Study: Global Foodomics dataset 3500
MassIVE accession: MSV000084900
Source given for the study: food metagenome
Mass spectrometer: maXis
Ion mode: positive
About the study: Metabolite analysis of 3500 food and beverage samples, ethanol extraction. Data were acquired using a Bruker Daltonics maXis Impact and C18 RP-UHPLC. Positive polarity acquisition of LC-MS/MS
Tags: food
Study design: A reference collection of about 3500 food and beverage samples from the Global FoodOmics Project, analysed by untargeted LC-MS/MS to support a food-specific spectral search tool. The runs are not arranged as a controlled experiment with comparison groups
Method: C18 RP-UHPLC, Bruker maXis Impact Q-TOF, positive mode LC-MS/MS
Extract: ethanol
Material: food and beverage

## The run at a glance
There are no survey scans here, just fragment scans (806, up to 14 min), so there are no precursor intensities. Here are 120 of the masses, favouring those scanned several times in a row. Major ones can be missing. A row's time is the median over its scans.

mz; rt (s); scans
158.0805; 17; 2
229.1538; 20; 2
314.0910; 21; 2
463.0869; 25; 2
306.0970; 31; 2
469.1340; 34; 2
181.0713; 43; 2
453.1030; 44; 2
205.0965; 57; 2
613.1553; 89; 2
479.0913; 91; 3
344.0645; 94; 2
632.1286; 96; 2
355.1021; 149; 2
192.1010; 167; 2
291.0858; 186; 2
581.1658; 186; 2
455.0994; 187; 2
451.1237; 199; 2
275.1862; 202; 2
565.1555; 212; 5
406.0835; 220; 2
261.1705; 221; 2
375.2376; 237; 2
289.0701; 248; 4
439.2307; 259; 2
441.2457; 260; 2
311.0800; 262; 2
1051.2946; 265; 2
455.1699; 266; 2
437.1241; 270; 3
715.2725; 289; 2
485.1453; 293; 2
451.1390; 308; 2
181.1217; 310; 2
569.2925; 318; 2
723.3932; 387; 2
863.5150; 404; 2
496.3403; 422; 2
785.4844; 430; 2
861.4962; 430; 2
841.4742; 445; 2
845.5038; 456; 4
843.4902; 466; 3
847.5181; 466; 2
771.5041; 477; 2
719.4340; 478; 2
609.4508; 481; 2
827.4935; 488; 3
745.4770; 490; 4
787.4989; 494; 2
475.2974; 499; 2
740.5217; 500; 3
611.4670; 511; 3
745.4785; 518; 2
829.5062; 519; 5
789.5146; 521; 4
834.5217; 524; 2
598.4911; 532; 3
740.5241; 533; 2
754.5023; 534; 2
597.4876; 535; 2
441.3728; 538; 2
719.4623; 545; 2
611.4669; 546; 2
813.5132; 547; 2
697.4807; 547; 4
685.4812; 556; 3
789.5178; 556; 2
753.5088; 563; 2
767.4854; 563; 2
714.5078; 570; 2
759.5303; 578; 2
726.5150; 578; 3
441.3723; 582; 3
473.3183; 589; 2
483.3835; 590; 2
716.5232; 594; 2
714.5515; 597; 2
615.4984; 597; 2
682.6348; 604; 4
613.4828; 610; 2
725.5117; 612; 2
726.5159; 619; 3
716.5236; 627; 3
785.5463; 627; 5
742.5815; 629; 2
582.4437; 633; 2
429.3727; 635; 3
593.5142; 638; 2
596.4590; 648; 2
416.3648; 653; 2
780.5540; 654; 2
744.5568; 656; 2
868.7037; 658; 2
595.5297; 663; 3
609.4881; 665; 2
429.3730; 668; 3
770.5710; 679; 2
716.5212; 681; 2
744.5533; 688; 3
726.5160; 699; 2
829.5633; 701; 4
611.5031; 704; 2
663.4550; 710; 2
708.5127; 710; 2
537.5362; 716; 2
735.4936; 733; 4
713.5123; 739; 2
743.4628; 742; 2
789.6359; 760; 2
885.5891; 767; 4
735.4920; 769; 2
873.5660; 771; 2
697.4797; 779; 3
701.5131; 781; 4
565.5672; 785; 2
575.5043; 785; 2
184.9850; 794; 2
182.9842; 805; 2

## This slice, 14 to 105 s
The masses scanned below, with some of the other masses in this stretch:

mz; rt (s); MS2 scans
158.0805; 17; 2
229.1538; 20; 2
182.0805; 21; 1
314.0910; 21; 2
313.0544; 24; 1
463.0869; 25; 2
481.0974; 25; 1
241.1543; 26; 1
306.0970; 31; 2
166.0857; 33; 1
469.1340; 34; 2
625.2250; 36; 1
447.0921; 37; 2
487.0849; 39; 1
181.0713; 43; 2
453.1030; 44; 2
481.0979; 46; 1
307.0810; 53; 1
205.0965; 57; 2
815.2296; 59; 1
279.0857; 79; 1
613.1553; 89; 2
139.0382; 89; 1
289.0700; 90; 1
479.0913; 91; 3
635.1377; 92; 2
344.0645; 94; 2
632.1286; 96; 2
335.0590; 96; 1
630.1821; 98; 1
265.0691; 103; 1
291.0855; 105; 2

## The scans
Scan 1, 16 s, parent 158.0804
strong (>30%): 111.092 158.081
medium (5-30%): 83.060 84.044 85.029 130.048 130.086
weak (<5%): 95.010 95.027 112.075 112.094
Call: Ion formula C7H12NO3+; adduct and structure open.

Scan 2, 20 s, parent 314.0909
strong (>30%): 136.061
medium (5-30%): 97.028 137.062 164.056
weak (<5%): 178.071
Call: Level 2: 5'-Deoxy-5'-(methylsulfinyl)adenosine | C11H15N5O4S | [M+H]+ | CS(=O)CC1OC(n2cnc3c(N)ncnc32)C(O)C1O. Class: Nucleosides, nucleotides, and analogues / 5'-deoxyribonucleosides.
Peaks:
178.071 C7H8N5O+
164.056 C6H6N5O+
97.028 C5H5O2+

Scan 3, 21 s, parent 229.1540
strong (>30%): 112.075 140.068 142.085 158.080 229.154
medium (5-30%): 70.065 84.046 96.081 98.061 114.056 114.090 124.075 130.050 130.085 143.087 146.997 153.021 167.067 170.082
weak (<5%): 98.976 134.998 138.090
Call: Ion formula C11H21N2O3+; adduct and structure open. (p = 0.98).
Structure candidates for C11H20N2O3 [M+H]+, most likely first:
CC(C)NCCC(=O)N1CCCC1C(=O)O 0.09
CCCNCCC(=O)N1CCCC1C(=O)O (in silico) 0.06
not listed 0.85
Peaks:
229.154 C11H21N2O3+ precursor
170.082 C8H12NO3+ (C3H9N lost)
158.080 C7H12NO3+ (C4H9N lost)
142.085 C7H12NO2+ (C4H9NO lost)
130.085 C6H12NO2+ (C5H9NO lost)
130.050 C5H8NO3+ (C6H13N lost)
124.075 C7H10NO+
114.090 C6H12NO+
114.056 C5H8NO2+
112.075 C6H10NO+
98.061 C5H8NO+
96.081 C6H10N+
70.065 C4H8N+

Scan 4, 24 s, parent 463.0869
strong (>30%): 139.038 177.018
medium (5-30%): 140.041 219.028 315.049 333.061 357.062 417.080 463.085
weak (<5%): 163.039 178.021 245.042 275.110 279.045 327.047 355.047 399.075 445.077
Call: Ion formula C21H19O12+; adduct and structure open. (p = 0.99).
Peaks:
463.085 C21H19O12+ precursor
417.080 C20H17O10+ (CH2O2 lost)
357.062 C18H13O8+
355.047 C18H11O8+
333.061 C16H13O8+
315.049 C16H11O7+
219.028 C11H7O5+
177.018 C9H5O4+
139.038 C7H7O3+

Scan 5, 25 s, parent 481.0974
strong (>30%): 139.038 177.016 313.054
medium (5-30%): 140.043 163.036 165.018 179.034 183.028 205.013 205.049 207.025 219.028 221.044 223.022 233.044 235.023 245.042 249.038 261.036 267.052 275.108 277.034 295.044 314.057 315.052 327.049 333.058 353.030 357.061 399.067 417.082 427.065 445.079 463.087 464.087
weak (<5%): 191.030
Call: Tentatively O=C1OC(C(O)CO)C2(O)Oc3cc(O)c4c(c3C12O)OC(c1cc(O)c(O)c(O)c1)C(O)C4 (C21H20O13, [M+H]+). (p = 0.55).
Structure candidates for C21H20O13 [M+H]+, most likely first:
O=C1OC(C(O)CO)C2(O)Oc3cc(O)c4c(c3C12O)OC(c1cc(O)c(O)c(O)c1)C(O)C4 0.55
O=C1OC(C(O)COc2c(O)cc(O)c3c2OC(c2cc(O)c(O)c(O)c2)C(O)C3)C(O)=C1O 0.04
not listed 0.41
Peaks:
463.087 C21H19O12+ (H2O lost)
427.065 C21H15O10+ (3 H2O lost)
417.082 C20H17O10+ (CH2O2 + H2O lost)
399.067 C20H15O9+
357.061 C18H13O8+
333.058 C16H13O8+
327.049 C17H11O7+
315.052 C9H15O12+
313.054 C13H13O9+
295.044 C13H11O8+
277.034 C13H9O7+
249.038 C12H9O6+
245.042 C13H9O5+
235.023 C11H7O6+
233.044 C12H9O5+
223.022 C10H7O6+
221.044 C11H9O5+
219.028 C11H7O5+
205.049 C11H9O4+
183.028 C8H7O5+
179.034 C9H7O4+
177.016 C9H5O4+
165.018 C8H5O4+
139.038 C7H7O3+

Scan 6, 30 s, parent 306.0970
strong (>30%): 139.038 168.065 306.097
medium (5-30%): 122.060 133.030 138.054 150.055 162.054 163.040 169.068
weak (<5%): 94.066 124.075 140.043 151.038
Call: Likely formula C15H15NO6 ([M+H]+, ion C15H16NO6+). (p = 0.95).
Structure candidates for C15H15NO6 [M+H]+, most likely first:
Nc1c(O)cc(C2Oc3cc(O)cc(O)c3CC2O)cc1O 0.15
Nc1cc(C2Oc3cc(O)cc(O)c3CC2O)cc(O)c1O (in silico) 0.04
not listed 0.81
Peaks:
306.097 C15H16NO6+ precursor
168.065 C8H10NO3+
162.054 C9H8NO2+
150.055 C8H8NO2+
139.038 C7H7O3+
138.054 C7H8NO2+
124.075 C7H10NO+
122.060 C7H8NO+

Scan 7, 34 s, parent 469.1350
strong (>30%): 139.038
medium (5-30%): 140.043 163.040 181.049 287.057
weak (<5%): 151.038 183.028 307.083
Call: Level 3: related to the [M+H]+ ion of Catechin 3-O-glucose, OCC1OC(OC2Cc3c(O)cc(O)cc3OC2c2ccc(O)c(O)c2)C(O)C(O)C1O, with +O (+15.9949 Da). (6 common, 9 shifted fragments) So [M+H]+ of C21H24O12. Probably an extra oxygen (hydroxylated or oxidized form); the site is not known. The formula is firmer than the structure.
Peaks:
307.083 C15H15O7+
181.049 C9H9O4+
163.040 C9H7O3+
151.038 C8H7O3+
139.038 C7H7O3+

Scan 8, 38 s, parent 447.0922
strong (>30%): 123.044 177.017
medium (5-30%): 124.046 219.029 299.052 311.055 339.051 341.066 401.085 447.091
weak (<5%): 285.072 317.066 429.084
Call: Ion formula C21H19O11+; adduct and structure open. (p = 0.99).
Peaks:
447.091 C21H19O11+ precursor
429.084 C21H17O10+ (H2O lost)
401.085 C20H17O9+ (CH2O2 lost)
341.066 C18H13O7+
339.051 C18H11O7+
311.055 C17H11O6+
299.052 C16H11O6+
219.029 C11H7O5+
177.017 C9H5O4+
123.044 C7H7O2+

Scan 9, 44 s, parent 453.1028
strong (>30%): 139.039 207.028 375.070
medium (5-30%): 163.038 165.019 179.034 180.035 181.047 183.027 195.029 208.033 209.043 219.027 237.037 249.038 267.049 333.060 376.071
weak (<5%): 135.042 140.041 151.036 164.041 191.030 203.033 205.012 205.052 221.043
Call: Likely formula C20H20O12 ([M+H]+, ion C20H21O12+). (p = 0.95).
Peaks:
375.070 C18H15O9+ (C2H6O3 lost)
333.060 C16H13O8+
267.049 C12H11O7+
249.038 C12H9O6+
237.037 C11H9O6+
221.043 C11H9O5+
219.027 C11H7O5+
209.043 C10H9O5+
207.028 C10H7O5+
195.029 C9H7O5+
183.027 C8H7O5+
181.047 C9H9O4+
179.034 C9H7O4+
165.019 C8H5O4+
163.038 C9H7O3+
139.039 C7H7O3+

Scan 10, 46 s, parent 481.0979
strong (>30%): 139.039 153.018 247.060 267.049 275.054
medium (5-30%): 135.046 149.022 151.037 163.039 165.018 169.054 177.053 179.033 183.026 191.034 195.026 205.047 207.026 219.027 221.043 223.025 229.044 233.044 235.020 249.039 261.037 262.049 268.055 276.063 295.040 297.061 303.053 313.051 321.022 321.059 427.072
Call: Likely formula C21H20O13 ([M+H]+, ion C21H21O13+). This scan alone may not settle the call. (p = 0.80).
Structure candidates for C21H20O13 [M+H]+, most likely first:
O=C1OC(C(O)CO)C2(O)Oc3cc(O)c4c(c3C12O)OC(c1cc(O)c(O)c(O)c1)C(O)C4 0.21
not listed 0.79
Peaks:
321.059 C15H13O8+
321.022 C14H9O9+
297.061 C13H13O8+
275.054 C14H11O6+
267.049 C12H11O7+
261.037 C13H9O6+
249.039 C12H9O6+
247.060 C13H11O5+
233.044 C12H9O5+
221.043 C11H9O5+
219.027 C11H7O5+
207.026 C10H7O5+
205.047 C11H9O4+
191.034 C10H7O4+
179.033 C9H7O4+
177.053 C10H9O3+
165.018 C8H5O4+
163.039 C9H7O3+
153.018 C7H5O4+
151.037 C8H7O3+
149.022 C8H5O3+
139.039 C7H7O3+

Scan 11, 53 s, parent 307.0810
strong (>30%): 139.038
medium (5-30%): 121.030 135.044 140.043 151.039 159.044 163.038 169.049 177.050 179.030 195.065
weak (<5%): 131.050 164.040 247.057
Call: Epigallocatechin, C15H14O7, [M+H]+, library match (level 2). SMILES Oc1cc(O)c2c(c1)OC(c1cc(O)c(O)c(O)c1)C(O)C2. Compound class: Phenylpropanoids and polyketides > Flavonoids.
Peaks:
247.057 C13H11O5+ (C2H4O2 lost)
195.065 C10H11O4+
169.049 C8H9O4+
163.038 C9H7O3+
159.044 C10H7O2+
151.039 C8H7O3+
139.038 C7H7O3+
135.044 C8H7O2+

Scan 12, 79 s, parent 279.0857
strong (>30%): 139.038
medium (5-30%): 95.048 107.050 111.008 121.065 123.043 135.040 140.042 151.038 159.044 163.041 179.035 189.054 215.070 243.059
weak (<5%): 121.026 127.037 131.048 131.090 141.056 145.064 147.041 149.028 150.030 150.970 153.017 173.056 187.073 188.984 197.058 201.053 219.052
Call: Likely formula C14H14O6 ([M+H]+, ion C14H15O6+). (p = 0.89).
Peaks:
215.070 C13H11O3+ (CH2O2 + H2O lost)
201.053 C12H9O3+ (C2H6O3 lost)
197.058 C13H9O2+
189.054 C11H9O3+ (C3H6O3 lost)
159.044 C10H7O2+
153.017 C7H5O4+
151.038 C8H7O3+
145.064 C10H9O+
139.038 C7H7O3+
123.043 C7H7O2+
121.065 C8H9O+
111.008 C5H3O3+
107.050 C7H7O+
95.048 C6H7O+

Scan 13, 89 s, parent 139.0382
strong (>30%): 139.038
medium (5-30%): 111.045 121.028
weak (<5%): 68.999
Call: Likely formula C7H6O3 ([M+H]+, ion C7H7O3+). (p = 0.88).
Peaks:
139.038 C7H7O3+ precursor
121.028 C7H5O2+ (H2O lost)
111.045 C6H7O2+ (CO lost)

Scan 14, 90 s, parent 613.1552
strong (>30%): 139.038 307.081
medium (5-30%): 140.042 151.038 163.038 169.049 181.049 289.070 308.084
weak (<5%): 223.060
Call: Ion formula C30H29O14+; adduct and structure open. (p = 1.00). Class: Flavonoids.
Peaks:
307.081 C15H15O7+
289.070 C15H13O6+
181.049 C9H9O4+
169.049 C8H9O4+
163.038 C9H7O3+
151.038 C8H7O3+
139.038 C7H7O3+

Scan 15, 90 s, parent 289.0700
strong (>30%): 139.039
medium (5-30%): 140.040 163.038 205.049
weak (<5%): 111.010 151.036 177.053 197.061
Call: Ion formula C15H13O6+; adduct and structure open. (p = 1.00). Class: Flavonoids.
Peaks:
205.049 C11H9O4+ (C4H4O2 lost)
197.061 C13H9O2+ (C2H4O4 lost)
163.038 C9H7O3+
139.039 C7H7O3+

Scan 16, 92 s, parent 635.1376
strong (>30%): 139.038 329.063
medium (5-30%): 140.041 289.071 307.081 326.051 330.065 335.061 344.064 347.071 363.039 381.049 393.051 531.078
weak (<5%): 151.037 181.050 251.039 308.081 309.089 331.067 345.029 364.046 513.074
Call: Ion formula C30H28NaO14+; adduct and structure open. (p = 1.00).
Peaks:
531.078 C24H19O14+
513.074 C26H18NaO10+
335.061 C12H15O11+
307.081 C15H15O7+
289.071 C15H13O6+
181.050 C9H9O4+
139.038 C7H7O3+

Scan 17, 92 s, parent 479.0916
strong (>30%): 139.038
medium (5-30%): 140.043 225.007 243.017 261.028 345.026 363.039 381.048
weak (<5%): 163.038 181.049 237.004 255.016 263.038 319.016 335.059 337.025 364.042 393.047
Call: Tentative formulas, best first: C20H19N2O12+ 0.15.

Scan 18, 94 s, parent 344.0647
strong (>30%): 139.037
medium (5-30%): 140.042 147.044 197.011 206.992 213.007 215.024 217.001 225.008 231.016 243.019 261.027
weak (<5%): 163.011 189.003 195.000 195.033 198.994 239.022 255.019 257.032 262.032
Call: No annotation.

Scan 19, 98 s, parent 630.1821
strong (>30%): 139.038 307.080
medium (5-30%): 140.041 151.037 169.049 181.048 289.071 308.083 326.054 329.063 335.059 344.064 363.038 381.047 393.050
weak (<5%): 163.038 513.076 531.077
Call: Ion formula C30H32NO14+; adduct and structure open. (p = 0.94). Class: Flavonoids.
Peaks:
531.077 C24H19O14+ (C6H13N lost)
335.059 C12H15O11+
329.063 C17H13O7+
326.054 C6H16NO14+
307.080 C15H15O7+
289.071 C15H13O6+
181.048 C9H9O4+
169.049 C8H9O4+
163.038 C9H7O3+
139.038 C7H7O3+

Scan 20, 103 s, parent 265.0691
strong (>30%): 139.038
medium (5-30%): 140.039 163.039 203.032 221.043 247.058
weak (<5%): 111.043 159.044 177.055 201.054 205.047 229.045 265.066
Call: Likely formula C13H12O6 ([M+H]+, ion C13H13O6+). (p = 0.95).
Peaks:
247.058 C13H11O5+ (H2O lost)
221.043 C11H9O5+ (C2H4O lost)
203.032 C11H7O4+ (C2H6O2 lost)
201.054 C12H9O3+ (CH2O2 + H2O lost)
163.039 C9H7O3+
159.044 C10H7O2+
139.038 C7H7O3+

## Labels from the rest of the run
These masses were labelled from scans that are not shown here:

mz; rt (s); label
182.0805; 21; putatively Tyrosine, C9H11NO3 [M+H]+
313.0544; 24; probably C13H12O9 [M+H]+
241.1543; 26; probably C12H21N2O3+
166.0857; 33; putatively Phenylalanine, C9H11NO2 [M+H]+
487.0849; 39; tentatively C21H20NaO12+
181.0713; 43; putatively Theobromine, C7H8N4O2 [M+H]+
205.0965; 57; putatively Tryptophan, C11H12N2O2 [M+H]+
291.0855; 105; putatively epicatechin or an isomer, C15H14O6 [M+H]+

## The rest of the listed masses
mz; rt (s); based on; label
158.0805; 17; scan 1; probably C7H12NO3+
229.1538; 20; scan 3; C11H21N2O3+
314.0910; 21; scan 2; putatively 5'-Deoxy-5'-(methylsulfinyl)adenosine, C11H15N5O4S [M+H]+
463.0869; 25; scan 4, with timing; probably [M+H-H2O]+ of the molecule that gives 481.0974 (C21H20O13)
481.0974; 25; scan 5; tentatively O=C1OC(C(O)CO)C2(O)Oc3cc(O)c4c(c3C12O)OC(c1cc(O)c(O)c(O)c1)C(O)C4, C21H20O13 [M+H]+
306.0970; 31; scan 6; probably C15H15NO6 [M+H]+
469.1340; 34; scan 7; probably C21H24O12 [M+H]+
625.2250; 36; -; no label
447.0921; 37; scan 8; C21H19O11+
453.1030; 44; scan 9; probably C20H20O12 [M+H]+
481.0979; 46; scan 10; probably C21H20O13 [M+H]+
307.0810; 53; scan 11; putatively Epigallocatechin, C15H14O7 [M+H]+
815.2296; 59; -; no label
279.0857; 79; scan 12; probably C14H14O6 [M+H]+
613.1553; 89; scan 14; C30H29O14+
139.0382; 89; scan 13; probably C7H6O3 [M+H]+
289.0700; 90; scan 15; C15H13O6+
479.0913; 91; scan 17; no label
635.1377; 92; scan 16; C30H28NaO14+
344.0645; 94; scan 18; no label
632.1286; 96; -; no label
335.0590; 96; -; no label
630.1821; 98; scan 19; C30H32NO14+
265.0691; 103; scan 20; probably C13H12O6 [M+H]+

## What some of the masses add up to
- At 25 s, 2 masses probably come from one molecule, tentatively O=C1OC(C(O)CO)C2(O)Oc3cc(O)c4c(c3C12O)OC(c1cc(O)c(O)c(O)c1)C(O)C4 (C21H20O13): 481.0974 [M+H]+ and 463.0869 [M+H-H2O]+.